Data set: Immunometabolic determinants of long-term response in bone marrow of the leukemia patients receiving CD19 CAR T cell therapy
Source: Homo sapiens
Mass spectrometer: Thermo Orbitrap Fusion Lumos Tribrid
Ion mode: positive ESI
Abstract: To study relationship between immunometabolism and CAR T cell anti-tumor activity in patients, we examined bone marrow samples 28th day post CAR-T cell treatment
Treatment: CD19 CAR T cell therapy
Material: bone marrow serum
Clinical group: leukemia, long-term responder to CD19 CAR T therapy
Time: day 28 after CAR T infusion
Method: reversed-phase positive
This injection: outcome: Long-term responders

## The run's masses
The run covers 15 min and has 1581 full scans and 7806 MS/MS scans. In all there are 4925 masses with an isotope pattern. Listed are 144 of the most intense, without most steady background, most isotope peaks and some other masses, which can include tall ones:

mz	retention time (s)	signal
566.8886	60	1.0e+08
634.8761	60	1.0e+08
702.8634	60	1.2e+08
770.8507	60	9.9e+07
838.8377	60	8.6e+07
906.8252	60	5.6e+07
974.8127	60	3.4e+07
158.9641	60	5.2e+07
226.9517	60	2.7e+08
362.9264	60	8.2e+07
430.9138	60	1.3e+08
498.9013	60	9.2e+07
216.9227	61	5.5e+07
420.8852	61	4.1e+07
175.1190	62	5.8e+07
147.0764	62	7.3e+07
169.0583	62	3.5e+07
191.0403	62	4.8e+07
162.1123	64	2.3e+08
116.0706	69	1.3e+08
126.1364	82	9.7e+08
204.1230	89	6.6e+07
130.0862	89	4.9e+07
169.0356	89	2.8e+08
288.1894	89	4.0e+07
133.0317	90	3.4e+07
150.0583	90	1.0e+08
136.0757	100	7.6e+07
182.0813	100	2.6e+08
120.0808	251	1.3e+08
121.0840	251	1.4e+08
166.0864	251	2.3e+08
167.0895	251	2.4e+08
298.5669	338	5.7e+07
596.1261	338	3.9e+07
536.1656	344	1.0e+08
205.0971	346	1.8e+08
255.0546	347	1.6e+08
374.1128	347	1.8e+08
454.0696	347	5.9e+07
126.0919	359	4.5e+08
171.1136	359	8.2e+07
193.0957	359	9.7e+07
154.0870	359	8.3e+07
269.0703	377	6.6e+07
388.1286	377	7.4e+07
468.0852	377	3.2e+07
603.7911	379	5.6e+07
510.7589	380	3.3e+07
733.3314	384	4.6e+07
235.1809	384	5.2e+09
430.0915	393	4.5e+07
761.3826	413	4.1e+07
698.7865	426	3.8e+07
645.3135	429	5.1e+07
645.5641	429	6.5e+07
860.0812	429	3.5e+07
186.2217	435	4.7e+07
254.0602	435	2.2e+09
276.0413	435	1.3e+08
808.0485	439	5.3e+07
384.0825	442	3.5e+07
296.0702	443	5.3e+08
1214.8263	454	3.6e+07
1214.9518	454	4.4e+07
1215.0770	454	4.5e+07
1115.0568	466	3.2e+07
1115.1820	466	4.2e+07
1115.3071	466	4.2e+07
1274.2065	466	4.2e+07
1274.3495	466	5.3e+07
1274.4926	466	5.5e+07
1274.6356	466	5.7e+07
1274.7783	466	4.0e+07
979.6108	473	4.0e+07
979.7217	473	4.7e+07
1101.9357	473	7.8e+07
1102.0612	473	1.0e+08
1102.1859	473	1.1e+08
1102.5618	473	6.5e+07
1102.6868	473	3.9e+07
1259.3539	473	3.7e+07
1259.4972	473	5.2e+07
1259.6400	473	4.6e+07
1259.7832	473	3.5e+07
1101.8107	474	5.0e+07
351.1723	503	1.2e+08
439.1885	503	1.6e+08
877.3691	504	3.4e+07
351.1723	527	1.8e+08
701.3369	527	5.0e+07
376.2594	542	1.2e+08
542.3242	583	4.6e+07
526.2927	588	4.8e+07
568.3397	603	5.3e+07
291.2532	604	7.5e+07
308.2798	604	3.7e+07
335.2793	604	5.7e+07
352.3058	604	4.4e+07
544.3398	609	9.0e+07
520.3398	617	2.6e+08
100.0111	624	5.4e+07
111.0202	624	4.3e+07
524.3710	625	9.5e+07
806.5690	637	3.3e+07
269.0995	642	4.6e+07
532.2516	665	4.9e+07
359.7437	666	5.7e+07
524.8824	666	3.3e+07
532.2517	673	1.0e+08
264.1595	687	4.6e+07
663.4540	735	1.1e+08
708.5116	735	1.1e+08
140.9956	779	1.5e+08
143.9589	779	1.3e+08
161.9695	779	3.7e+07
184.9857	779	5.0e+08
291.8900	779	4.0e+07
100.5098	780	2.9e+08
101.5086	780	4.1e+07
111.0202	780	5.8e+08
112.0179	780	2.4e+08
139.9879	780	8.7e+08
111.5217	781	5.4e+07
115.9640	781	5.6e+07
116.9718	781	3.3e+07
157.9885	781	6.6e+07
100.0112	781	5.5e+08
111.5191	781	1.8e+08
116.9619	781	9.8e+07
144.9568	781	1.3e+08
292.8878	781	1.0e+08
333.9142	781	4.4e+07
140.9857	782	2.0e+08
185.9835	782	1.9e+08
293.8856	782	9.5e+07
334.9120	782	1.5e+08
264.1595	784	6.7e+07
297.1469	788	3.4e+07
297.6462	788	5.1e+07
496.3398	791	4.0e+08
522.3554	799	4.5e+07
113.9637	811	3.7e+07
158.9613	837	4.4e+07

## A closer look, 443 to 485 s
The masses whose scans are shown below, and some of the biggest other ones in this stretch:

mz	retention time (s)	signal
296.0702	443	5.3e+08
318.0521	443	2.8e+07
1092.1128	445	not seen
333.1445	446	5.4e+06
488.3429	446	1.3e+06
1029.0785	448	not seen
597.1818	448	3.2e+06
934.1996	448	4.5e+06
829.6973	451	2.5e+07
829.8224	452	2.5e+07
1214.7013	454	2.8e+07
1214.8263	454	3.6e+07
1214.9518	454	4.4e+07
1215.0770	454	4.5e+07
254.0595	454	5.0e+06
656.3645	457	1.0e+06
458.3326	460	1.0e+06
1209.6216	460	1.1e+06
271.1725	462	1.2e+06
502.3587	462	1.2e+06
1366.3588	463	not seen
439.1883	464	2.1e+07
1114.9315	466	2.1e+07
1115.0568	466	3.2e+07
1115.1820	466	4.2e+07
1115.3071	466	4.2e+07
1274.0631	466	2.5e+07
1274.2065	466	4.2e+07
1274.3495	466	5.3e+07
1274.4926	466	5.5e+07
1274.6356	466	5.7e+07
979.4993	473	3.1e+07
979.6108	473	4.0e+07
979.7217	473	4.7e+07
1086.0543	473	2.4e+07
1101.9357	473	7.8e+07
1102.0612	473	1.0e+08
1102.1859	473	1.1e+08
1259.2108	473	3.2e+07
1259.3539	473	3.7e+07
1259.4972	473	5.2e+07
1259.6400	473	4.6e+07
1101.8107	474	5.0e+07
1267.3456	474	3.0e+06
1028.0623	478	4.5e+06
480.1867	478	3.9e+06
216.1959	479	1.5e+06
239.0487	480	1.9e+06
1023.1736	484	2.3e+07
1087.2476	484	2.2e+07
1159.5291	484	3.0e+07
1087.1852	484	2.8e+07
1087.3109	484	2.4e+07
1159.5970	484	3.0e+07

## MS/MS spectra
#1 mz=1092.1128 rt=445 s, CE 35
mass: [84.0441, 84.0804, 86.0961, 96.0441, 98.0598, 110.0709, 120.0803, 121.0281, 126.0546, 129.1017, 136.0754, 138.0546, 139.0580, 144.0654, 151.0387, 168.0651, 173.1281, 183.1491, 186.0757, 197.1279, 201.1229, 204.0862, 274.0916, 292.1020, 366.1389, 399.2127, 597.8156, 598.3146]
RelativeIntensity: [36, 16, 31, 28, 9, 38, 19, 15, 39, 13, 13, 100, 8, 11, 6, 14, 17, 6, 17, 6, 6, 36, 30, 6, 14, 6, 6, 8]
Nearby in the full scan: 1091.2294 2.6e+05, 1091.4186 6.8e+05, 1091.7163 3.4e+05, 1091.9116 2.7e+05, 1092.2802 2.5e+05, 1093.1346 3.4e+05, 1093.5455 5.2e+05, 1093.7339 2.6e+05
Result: Unknown.

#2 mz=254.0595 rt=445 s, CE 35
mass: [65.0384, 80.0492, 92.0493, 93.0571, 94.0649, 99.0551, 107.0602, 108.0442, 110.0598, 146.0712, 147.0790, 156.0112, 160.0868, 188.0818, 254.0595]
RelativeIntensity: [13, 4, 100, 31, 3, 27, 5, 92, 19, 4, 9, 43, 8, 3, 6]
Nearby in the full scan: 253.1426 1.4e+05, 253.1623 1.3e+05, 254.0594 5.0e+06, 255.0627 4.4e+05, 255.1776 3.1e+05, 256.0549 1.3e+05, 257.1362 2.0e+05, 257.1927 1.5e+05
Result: Likely formula C10H11N3O3S ([M+H]+, ion C10H12N3O3S+). Class: Benzene and substituted derivatives.
Peaks:
  m/z 65.0384 C5H5+
  m/z 80.0492 C5H6N+
  m/z 92.0493 C6H6N+
  m/z 93.0571 C6H7N+•
  m/z 99.0551 C4H7N2O+
  m/z 107.0602 C6H7N2+
  m/z 108.0442 C6H6NO+
  m/z 110.0598 C6H8NO+
  m/z 156.0112 C6H6NO2S+ (C4H6N2O lost)
  m/z 160.0868 C9H10N3+ (CH2O3S lost)
  m/z 254.0595 precursor

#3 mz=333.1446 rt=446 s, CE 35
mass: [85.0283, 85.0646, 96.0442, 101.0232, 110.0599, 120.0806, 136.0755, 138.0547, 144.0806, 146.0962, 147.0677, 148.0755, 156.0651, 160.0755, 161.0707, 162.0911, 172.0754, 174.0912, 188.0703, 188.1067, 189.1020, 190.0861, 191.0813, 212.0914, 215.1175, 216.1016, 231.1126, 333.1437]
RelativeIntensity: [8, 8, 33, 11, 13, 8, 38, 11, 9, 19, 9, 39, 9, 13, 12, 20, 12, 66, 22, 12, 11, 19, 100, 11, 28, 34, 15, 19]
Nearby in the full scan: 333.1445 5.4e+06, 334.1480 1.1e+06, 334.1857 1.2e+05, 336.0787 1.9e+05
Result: Ion formula probably C17H21N2O5+.
Peaks:
  m/z 85.0283 C4H5O2+
  m/z 85.0646 C5H9O+
  m/z 96.0442 C5H6NO+
  m/z 101.0232 C4H5O3+
  m/z 110.0599 C6H8NO+
  m/z 120.0806 C8H10N+
  m/z 136.0755 C8H10NO+
  m/z 138.0547 C7H8NO2+
  m/z 144.0806 C10H10N+
  m/z 146.0962 C10H12N+
  m/z 148.0755 C9H10NO+
  m/z 156.0651 C7H10NO3+
  m/z 160.0755 C10H10NO+
  m/z 161.0707 C9H9N2O+
  m/z 162.0911 C10H12NO+
  m/z 172.0754 C11H10NO+
  m/z 174.0912 C11H12NO+
  m/z 188.0703 C11H10NO2+
  m/z 188.1067 C12H14NO+
  m/z 189.1020 C11H13N2O+
  m/z 190.0861 C11H12NO2+
  m/z 191.0813 C10H11N2O2+
  m/z 212.0914 C10H14NO4+
  m/z 215.1175 C13H15N2O+
  m/z 216.1016 C13H14NO2+
  m/z 231.1126 C13H15N2O2+
  m/z 333.1437 precursor

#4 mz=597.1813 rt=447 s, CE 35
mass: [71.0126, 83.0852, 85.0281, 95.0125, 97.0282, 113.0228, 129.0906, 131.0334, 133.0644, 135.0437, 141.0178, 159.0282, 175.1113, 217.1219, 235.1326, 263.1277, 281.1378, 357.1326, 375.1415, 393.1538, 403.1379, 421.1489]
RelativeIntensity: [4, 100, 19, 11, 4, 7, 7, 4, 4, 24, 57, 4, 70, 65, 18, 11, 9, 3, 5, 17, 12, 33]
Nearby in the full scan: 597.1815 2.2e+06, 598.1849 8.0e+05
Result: Ion formula probably C27H33O15+.
Peaks:
  m/z 83.0852 C6H11+
  m/z 85.0281 C4H5O2+
  m/z 95.0125 C5H3O2+
  m/z 113.0228 C5H5O3+
  m/z 129.0906 C7H13O2+
  m/z 131.0334 C5H7O4+
  m/z 135.0437 C8H7O2+
  m/z 141.0178 C6H5O4+
  m/z 175.1113 C12H15O+
  m/z 217.1219 C14H17O2+
  m/z 235.1326 C14H19O3+
  m/z 263.1277 C15H19O4+
  m/z 281.1378 C15H21O5+
  m/z 393.1538 C20H25O8+
  m/z 403.1379 C21H23O8+
  m/z 421.1489 C21H25O9+

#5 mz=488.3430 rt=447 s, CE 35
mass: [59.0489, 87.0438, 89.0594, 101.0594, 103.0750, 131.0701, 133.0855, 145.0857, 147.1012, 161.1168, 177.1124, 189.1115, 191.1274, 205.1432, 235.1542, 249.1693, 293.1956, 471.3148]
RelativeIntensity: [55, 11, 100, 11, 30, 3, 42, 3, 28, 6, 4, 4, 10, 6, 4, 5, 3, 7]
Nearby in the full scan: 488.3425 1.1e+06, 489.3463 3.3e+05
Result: Likely formula C22H46O10 ([M+NH4]+, ion C22H50NO10+).
Peaks:
  m/z 59.0489 C3H7O+
  m/z 87.0438 C4H7O2+
  m/z 89.0594 C4H9O2+
  m/z 101.0594 C5H9O2+
  m/z 103.0750 C5H11O2+
  m/z 133.0855 C6H13O3+
  m/z 147.1012 C7H15O3+
  m/z 161.1168 C8H17O3+
  m/z 177.1124 C8H17O4+
  m/z 191.1274 C9H19O4+
  m/z 205.1432 C10H21O4+
  m/z 249.1693 C12H25O5+
  m/z 471.3148 C22H47O10+ (NH3 lost)
Ranked candidates for C22H46O10 [M+NH4]+:
  CCCOCCOCCOCCOCCOCCOCCOCCOCCOCCOC (0.28)
  COCCOCCOCCOCCOCCOCCOCCOCCOCCOC(C)C (0.11)
  none of these (0.61)

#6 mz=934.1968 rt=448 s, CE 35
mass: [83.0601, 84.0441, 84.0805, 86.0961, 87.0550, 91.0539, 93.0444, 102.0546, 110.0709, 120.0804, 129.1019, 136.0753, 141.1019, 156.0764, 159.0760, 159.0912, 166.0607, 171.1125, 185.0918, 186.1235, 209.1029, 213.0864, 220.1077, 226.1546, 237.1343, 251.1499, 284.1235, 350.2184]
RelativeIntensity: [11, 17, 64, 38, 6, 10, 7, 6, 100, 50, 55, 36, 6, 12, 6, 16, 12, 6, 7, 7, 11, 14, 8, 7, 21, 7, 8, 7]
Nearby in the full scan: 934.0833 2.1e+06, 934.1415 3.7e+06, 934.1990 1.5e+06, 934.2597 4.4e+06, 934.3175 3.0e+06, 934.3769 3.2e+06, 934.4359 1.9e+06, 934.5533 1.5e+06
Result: Unknown. The spectrum may be mixed.

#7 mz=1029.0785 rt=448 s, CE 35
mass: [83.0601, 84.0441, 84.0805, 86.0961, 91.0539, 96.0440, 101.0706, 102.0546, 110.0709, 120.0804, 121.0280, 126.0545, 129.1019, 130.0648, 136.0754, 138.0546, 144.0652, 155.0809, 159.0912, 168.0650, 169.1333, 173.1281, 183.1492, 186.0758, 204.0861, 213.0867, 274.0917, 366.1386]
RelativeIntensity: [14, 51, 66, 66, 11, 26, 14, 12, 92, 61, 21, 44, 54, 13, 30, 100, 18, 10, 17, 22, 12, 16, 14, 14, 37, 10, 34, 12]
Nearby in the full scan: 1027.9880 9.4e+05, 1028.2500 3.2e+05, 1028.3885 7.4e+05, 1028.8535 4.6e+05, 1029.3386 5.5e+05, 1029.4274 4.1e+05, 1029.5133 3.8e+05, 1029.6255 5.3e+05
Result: No annotation.

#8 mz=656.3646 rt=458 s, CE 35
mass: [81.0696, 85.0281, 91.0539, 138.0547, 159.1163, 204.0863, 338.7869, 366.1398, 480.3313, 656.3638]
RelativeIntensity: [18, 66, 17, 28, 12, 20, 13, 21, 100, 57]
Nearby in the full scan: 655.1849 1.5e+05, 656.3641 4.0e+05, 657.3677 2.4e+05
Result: Losses from the precursor: C6H8O6 to 480.3313. Ranked ion formulas (unconfirmed): C33H54NO12+ 0.85. Assuming C33H54NO12+: assigned ions: 480.3313 C27H46NO6+, 204.0863 C8H14NO5+, 159.1163 C12H15+, 91.0539 C7H7+, 85.0281 C4H5O2+, 81.0696 C6H9+.

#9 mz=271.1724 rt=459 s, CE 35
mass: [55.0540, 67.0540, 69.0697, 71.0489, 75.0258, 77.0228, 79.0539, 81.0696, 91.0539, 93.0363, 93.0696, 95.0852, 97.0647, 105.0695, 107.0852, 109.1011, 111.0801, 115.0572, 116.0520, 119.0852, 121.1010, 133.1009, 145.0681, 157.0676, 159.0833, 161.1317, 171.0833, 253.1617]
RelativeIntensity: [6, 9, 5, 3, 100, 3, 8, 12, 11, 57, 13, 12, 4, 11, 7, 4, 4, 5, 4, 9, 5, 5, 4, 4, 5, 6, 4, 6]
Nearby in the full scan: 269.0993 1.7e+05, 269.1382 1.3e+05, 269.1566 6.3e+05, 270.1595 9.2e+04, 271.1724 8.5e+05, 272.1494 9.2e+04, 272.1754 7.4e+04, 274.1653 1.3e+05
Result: Ranked ion formulas (unconfirmed): C15H27O2S+ 0.89. Assuming C15H27O2S+: assigned ions: 253.1617 C15H25OS+, 171.0833 C9H15OS+, 161.1317 C12H17+, 159.0833 C8H15OS+, 157.0676 C8H13OS+, 145.0681 C7H13OS+, 133.1009 C10H13+, 121.1010 C9H13+, 119.0852 C9H11+, 115.0572 C6H11S+, 109.1011 C8H13+, 107.0852 C8H11+, 105.0695 C8H9+, 95.0852 C7H11+, 93.0696 C7H9+, 93.0363 C3H9OS+, 91.0539 C7H7+, 81.0696 C6H9+, 79.0539 C6H7+, 75.0258 C3H7S+, 69.0697 C5H9+, 67.0540 C5H7+, 55.0540 C4H7+.

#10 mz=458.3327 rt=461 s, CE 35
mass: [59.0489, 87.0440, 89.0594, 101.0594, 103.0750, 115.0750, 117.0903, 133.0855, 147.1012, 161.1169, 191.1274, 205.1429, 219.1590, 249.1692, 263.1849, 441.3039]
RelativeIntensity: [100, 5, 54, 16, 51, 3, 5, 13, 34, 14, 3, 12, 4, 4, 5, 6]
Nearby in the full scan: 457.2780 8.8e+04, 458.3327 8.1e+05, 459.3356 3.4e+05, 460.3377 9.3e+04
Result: Likely formula C21H44O9 ([M+NH4]+, ion C21H48NO9+).
Peaks:
  m/z 59.0489 C3H7O+
  m/z 87.0440 C4H7O2+
  m/z 89.0594 C4H9O2+
  m/z 101.0594 C5H9O2+
  m/z 103.0750 C5H11O2+
  m/z 117.0903 C6H13O2+
  m/z 133.0855 C6H13O3+
  m/z 147.1012 C7H15O3+
  m/z 161.1169 C8H17O3+
  m/z 205.1429 C10H21O4+
  m/z 441.3039 C21H45O9+ (NH3 lost)
Ranked candidates for C21H44O9 [M+NH4]+:
  CCCCOCCOCCOCCOCCOCCOCCOCCOCCOC (0.17)
  none of these (0.83)

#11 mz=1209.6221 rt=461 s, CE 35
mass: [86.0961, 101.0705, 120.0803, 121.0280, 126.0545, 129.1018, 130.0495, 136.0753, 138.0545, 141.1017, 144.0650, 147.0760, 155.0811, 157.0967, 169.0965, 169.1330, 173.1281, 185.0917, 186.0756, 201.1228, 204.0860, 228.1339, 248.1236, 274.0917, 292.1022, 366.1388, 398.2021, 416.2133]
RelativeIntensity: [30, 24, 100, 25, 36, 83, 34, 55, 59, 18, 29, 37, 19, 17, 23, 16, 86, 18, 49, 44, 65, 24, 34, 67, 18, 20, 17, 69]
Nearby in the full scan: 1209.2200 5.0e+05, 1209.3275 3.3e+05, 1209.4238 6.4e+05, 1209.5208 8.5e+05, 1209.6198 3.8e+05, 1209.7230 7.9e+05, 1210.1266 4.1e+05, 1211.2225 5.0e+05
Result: No confident match or formula. The spectrum may be mixed.

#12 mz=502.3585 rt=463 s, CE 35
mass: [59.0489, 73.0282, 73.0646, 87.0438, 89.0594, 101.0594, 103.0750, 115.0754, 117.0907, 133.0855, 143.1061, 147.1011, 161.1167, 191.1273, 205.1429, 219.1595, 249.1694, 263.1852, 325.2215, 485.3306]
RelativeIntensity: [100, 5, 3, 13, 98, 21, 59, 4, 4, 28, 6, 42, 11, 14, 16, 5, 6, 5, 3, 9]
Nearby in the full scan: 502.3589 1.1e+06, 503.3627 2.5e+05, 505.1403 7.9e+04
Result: Likely formula C23H48O10 ([M+NH4]+, ion C23H52NO10+).
Peaks:
  m/z 59.0489 C3H7O+
  m/z 73.0282 C3H5O2+
  m/z 87.0438 C4H7O2+
  m/z 89.0594 C4H9O2+
  m/z 101.0594 C5H9O2+
  m/z 103.0750 C5H11O2+
  m/z 133.0855 C6H13O3+
  m/z 143.1061 C8H15O2+
  m/z 147.1011 C7H15O3+
  m/z 161.1167 C8H17O3+
  m/z 191.1273 C9H19O4+
  m/z 205.1429 C10H21O4+
  m/z 249.1694 C12H25O5+
  m/z 263.1852 C13H27O5+
  m/z 485.3306 C23H49O10+ (NH3 lost)
Ranked candidates for C23H48O10 [M+NH4]+:
  CCCCOCCOCCOCCOCCOCCOCCOCCOCCOCCOC (0.20)
  none of these (0.80)

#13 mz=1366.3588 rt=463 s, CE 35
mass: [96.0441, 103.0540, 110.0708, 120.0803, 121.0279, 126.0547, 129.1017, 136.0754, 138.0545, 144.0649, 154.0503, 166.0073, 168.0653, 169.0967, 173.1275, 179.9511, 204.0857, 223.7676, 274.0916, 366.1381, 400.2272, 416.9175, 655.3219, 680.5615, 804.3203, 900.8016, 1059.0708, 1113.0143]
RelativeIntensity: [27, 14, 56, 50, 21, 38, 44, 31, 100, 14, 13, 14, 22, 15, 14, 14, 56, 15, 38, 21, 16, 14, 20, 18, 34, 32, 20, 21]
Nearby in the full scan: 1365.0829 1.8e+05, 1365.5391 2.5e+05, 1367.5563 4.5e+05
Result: No confident match or formula.

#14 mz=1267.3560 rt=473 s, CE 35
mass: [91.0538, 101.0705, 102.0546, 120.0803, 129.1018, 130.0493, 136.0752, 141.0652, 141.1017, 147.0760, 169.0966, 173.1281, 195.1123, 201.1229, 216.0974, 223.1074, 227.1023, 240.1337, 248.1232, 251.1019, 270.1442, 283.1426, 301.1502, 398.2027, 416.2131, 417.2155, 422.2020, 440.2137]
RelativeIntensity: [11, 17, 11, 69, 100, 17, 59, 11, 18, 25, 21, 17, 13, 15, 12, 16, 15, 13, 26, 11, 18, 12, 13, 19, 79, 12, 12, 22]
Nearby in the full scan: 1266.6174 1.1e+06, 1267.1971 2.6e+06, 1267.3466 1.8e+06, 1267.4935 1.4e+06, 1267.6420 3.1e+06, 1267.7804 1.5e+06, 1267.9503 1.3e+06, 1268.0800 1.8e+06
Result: No annotation. The spectrum may be mixed.

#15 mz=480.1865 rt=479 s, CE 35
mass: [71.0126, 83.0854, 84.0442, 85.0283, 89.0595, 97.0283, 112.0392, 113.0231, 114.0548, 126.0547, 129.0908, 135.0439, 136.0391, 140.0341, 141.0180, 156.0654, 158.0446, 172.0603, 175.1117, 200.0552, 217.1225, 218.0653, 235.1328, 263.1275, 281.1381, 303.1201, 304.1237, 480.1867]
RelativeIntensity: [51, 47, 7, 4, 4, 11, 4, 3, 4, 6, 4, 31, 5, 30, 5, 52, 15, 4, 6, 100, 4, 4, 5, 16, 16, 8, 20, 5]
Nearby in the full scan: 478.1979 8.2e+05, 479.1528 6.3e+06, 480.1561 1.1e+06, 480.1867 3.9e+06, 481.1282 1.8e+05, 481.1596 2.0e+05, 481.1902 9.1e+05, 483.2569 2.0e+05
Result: Ion formula probably C23H30NO10+.
Peaks:
  m/z 71.0126 C3H3O2+
  m/z 83.0854 C6H11+
  m/z 84.0442 C4H6NO+
  m/z 85.0283 C4H5O2+
  m/z 97.0283 C5H5O2+
  m/z 114.0548 C5H8NO2+
  m/z 126.0547 C6H8NO2+
  m/z 129.0908 C7H13O2+
  m/z 135.0439 C8H7O2+
  m/z 136.0391 C7H6NO2+
  m/z 140.0341 C6H6NO3+
  m/z 141.0180 C6H5O4+
  m/z 156.0654 C7H10NO3+
  m/z 158.0446 C6H8NO4+
  m/z 172.0603 C7H10NO4+
  m/z 175.1117 C12H15O+
  m/z 200.0552 C8H10NO5+
  m/z 217.1225 C14H17O2+
  m/z 235.1328 C14H19O3+
  m/z 263.1275 C15H19O4+
  m/z 281.1381 C15H21O5+
  m/z 304.1237 C9H22NO10+
  m/z 480.1867 precursor

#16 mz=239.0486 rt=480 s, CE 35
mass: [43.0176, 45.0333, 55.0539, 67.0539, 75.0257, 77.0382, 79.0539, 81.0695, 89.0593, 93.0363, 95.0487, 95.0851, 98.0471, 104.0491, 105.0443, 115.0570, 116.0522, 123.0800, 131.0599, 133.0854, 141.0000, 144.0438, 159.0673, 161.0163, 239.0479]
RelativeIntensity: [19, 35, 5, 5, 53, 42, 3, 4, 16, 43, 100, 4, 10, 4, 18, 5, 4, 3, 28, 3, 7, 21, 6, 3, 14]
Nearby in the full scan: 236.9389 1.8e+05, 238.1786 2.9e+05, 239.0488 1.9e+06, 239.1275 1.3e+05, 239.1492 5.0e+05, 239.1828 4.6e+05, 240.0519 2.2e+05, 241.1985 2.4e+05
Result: Likely formula C10H10N2O3S ([M+H]+, ion C10H11N2O3S+).
Peaks:
  m/z 43.0176 C2H3O+
  m/z 45.0333 C2H5O+
  m/z 55.0539 C4H7+
  m/z 67.0539 C5H7+
  m/z 75.0257 C3H7S+
  m/z 77.0382 C6H5+
  m/z 81.0695 C6H9+
  m/z 95.0487 C6H7O+
  m/z 104.0491 C7H6N+
  m/z 105.0443 C6H5N2+
  m/z 131.0599 C8H7N2+
  m/z 141.0000 C6H5O2S+ (C4H6N2O lost)
  m/z 144.0438 C9H6NO+ (CH5NO2S lost)
  m/z 239.0479 precursor
Ranked candidates for C10H10N2O3S [M+H]+:
  N-(5-methyl-1,2-oxazol-3-yl)benzenesulfonamide, Cc1cc(NS(=O)(=O)c2ccccc2)no1 (0.44)
  none of these (0.56)

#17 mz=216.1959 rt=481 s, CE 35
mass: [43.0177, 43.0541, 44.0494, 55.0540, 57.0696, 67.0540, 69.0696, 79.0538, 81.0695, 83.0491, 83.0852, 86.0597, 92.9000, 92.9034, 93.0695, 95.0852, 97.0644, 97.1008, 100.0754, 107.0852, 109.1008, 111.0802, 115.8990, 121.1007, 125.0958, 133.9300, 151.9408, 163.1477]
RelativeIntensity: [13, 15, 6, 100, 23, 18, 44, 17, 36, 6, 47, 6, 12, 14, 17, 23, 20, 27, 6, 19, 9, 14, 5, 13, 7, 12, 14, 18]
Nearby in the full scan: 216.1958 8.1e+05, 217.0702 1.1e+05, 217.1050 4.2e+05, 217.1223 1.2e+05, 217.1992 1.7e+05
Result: The ion is C12H26NO2+.
Peaks:
  m/z 43.0177 C2H3O+
  m/z 43.0541 C3H7+
  m/z 44.0494 C2H6N+
  m/z 55.0540 C4H7+
  m/z 57.0696 C4H9+
  m/z 67.0540 C5H7+
  m/z 69.0696 C5H9+
  m/z 79.0538 C6H7+
  m/z 81.0695 C6H9+
  m/z 83.0491 C5H7O+
  m/z 83.0852 C6H11+
  m/z 86.0597 C4H8NO+
  m/z 93.0695 C7H9+
  m/z 95.0852 C7H11+
  m/z 97.0644 C6H9O+
  m/z 97.1008 C7H13+
  m/z 100.0754 C5H10NO+
  m/z 107.0852 C8H11+
  m/z 109.1008 C8H13+
  m/z 111.0802 C7H11O+
  m/z 121.1007 C9H13+
  m/z 163.1477 C12H19+ (2 H2O + NH3 lost)

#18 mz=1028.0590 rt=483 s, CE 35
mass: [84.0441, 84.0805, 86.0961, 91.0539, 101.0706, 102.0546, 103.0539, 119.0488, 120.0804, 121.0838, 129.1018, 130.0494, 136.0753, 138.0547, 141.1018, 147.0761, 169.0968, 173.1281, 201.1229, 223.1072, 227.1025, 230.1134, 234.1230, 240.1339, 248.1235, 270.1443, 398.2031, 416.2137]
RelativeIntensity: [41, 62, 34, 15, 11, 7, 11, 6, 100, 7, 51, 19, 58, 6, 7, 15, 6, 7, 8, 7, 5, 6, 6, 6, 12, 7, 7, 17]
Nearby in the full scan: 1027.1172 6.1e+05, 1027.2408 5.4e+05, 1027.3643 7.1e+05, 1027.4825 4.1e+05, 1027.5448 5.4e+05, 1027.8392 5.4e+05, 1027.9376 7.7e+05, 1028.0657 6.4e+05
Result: Unknown. The spectrum may be mixed.

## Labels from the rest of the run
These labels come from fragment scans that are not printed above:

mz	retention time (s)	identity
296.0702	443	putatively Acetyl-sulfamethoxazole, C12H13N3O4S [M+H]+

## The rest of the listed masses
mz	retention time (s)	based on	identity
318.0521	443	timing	probably [M+Na]+ of the molecule that gives 296.0702 (putatively Acetyl-sulfamethoxazole)
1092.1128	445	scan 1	no label
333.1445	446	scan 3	tentatively C17H21N2O5+
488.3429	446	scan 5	probably C22H46O10 [M+NH4]+
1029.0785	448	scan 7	no label
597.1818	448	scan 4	tentatively C27H33O15+
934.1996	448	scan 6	no label
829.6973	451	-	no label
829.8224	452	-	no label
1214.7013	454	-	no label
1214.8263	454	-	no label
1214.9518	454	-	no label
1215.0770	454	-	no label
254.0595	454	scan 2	probably C10H11N3O3S [M+H]+
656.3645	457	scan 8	no label
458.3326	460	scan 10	probably C21H44O9 [M+NH4]+
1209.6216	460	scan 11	no label
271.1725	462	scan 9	no label
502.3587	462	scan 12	probably C23H48O10 [M+NH4]+
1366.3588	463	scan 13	no label
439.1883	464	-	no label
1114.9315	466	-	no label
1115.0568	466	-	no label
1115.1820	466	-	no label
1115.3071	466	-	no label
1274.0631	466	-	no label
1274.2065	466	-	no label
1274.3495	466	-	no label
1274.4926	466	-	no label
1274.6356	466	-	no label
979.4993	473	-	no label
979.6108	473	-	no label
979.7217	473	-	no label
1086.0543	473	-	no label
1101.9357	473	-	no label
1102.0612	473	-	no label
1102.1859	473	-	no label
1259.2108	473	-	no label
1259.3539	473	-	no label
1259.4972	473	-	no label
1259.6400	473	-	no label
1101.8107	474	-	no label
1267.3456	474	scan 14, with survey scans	probably an isotope peak of 1267.0129
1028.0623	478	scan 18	no label
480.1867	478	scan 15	tentatively C23H30NO10+
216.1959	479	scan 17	C12H26NO2+
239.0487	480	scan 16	probably C10H10N2O3S [M+H]+
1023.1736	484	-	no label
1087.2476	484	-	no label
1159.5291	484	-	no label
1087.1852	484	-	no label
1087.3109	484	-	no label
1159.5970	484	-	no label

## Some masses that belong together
- At 443 s, 2 masses probably come from one molecule, putatively Acetyl-sulfamethoxazole (C12H13N3O4S): 296.0702 [M+H]+ and 318.0521 [M+Na]+.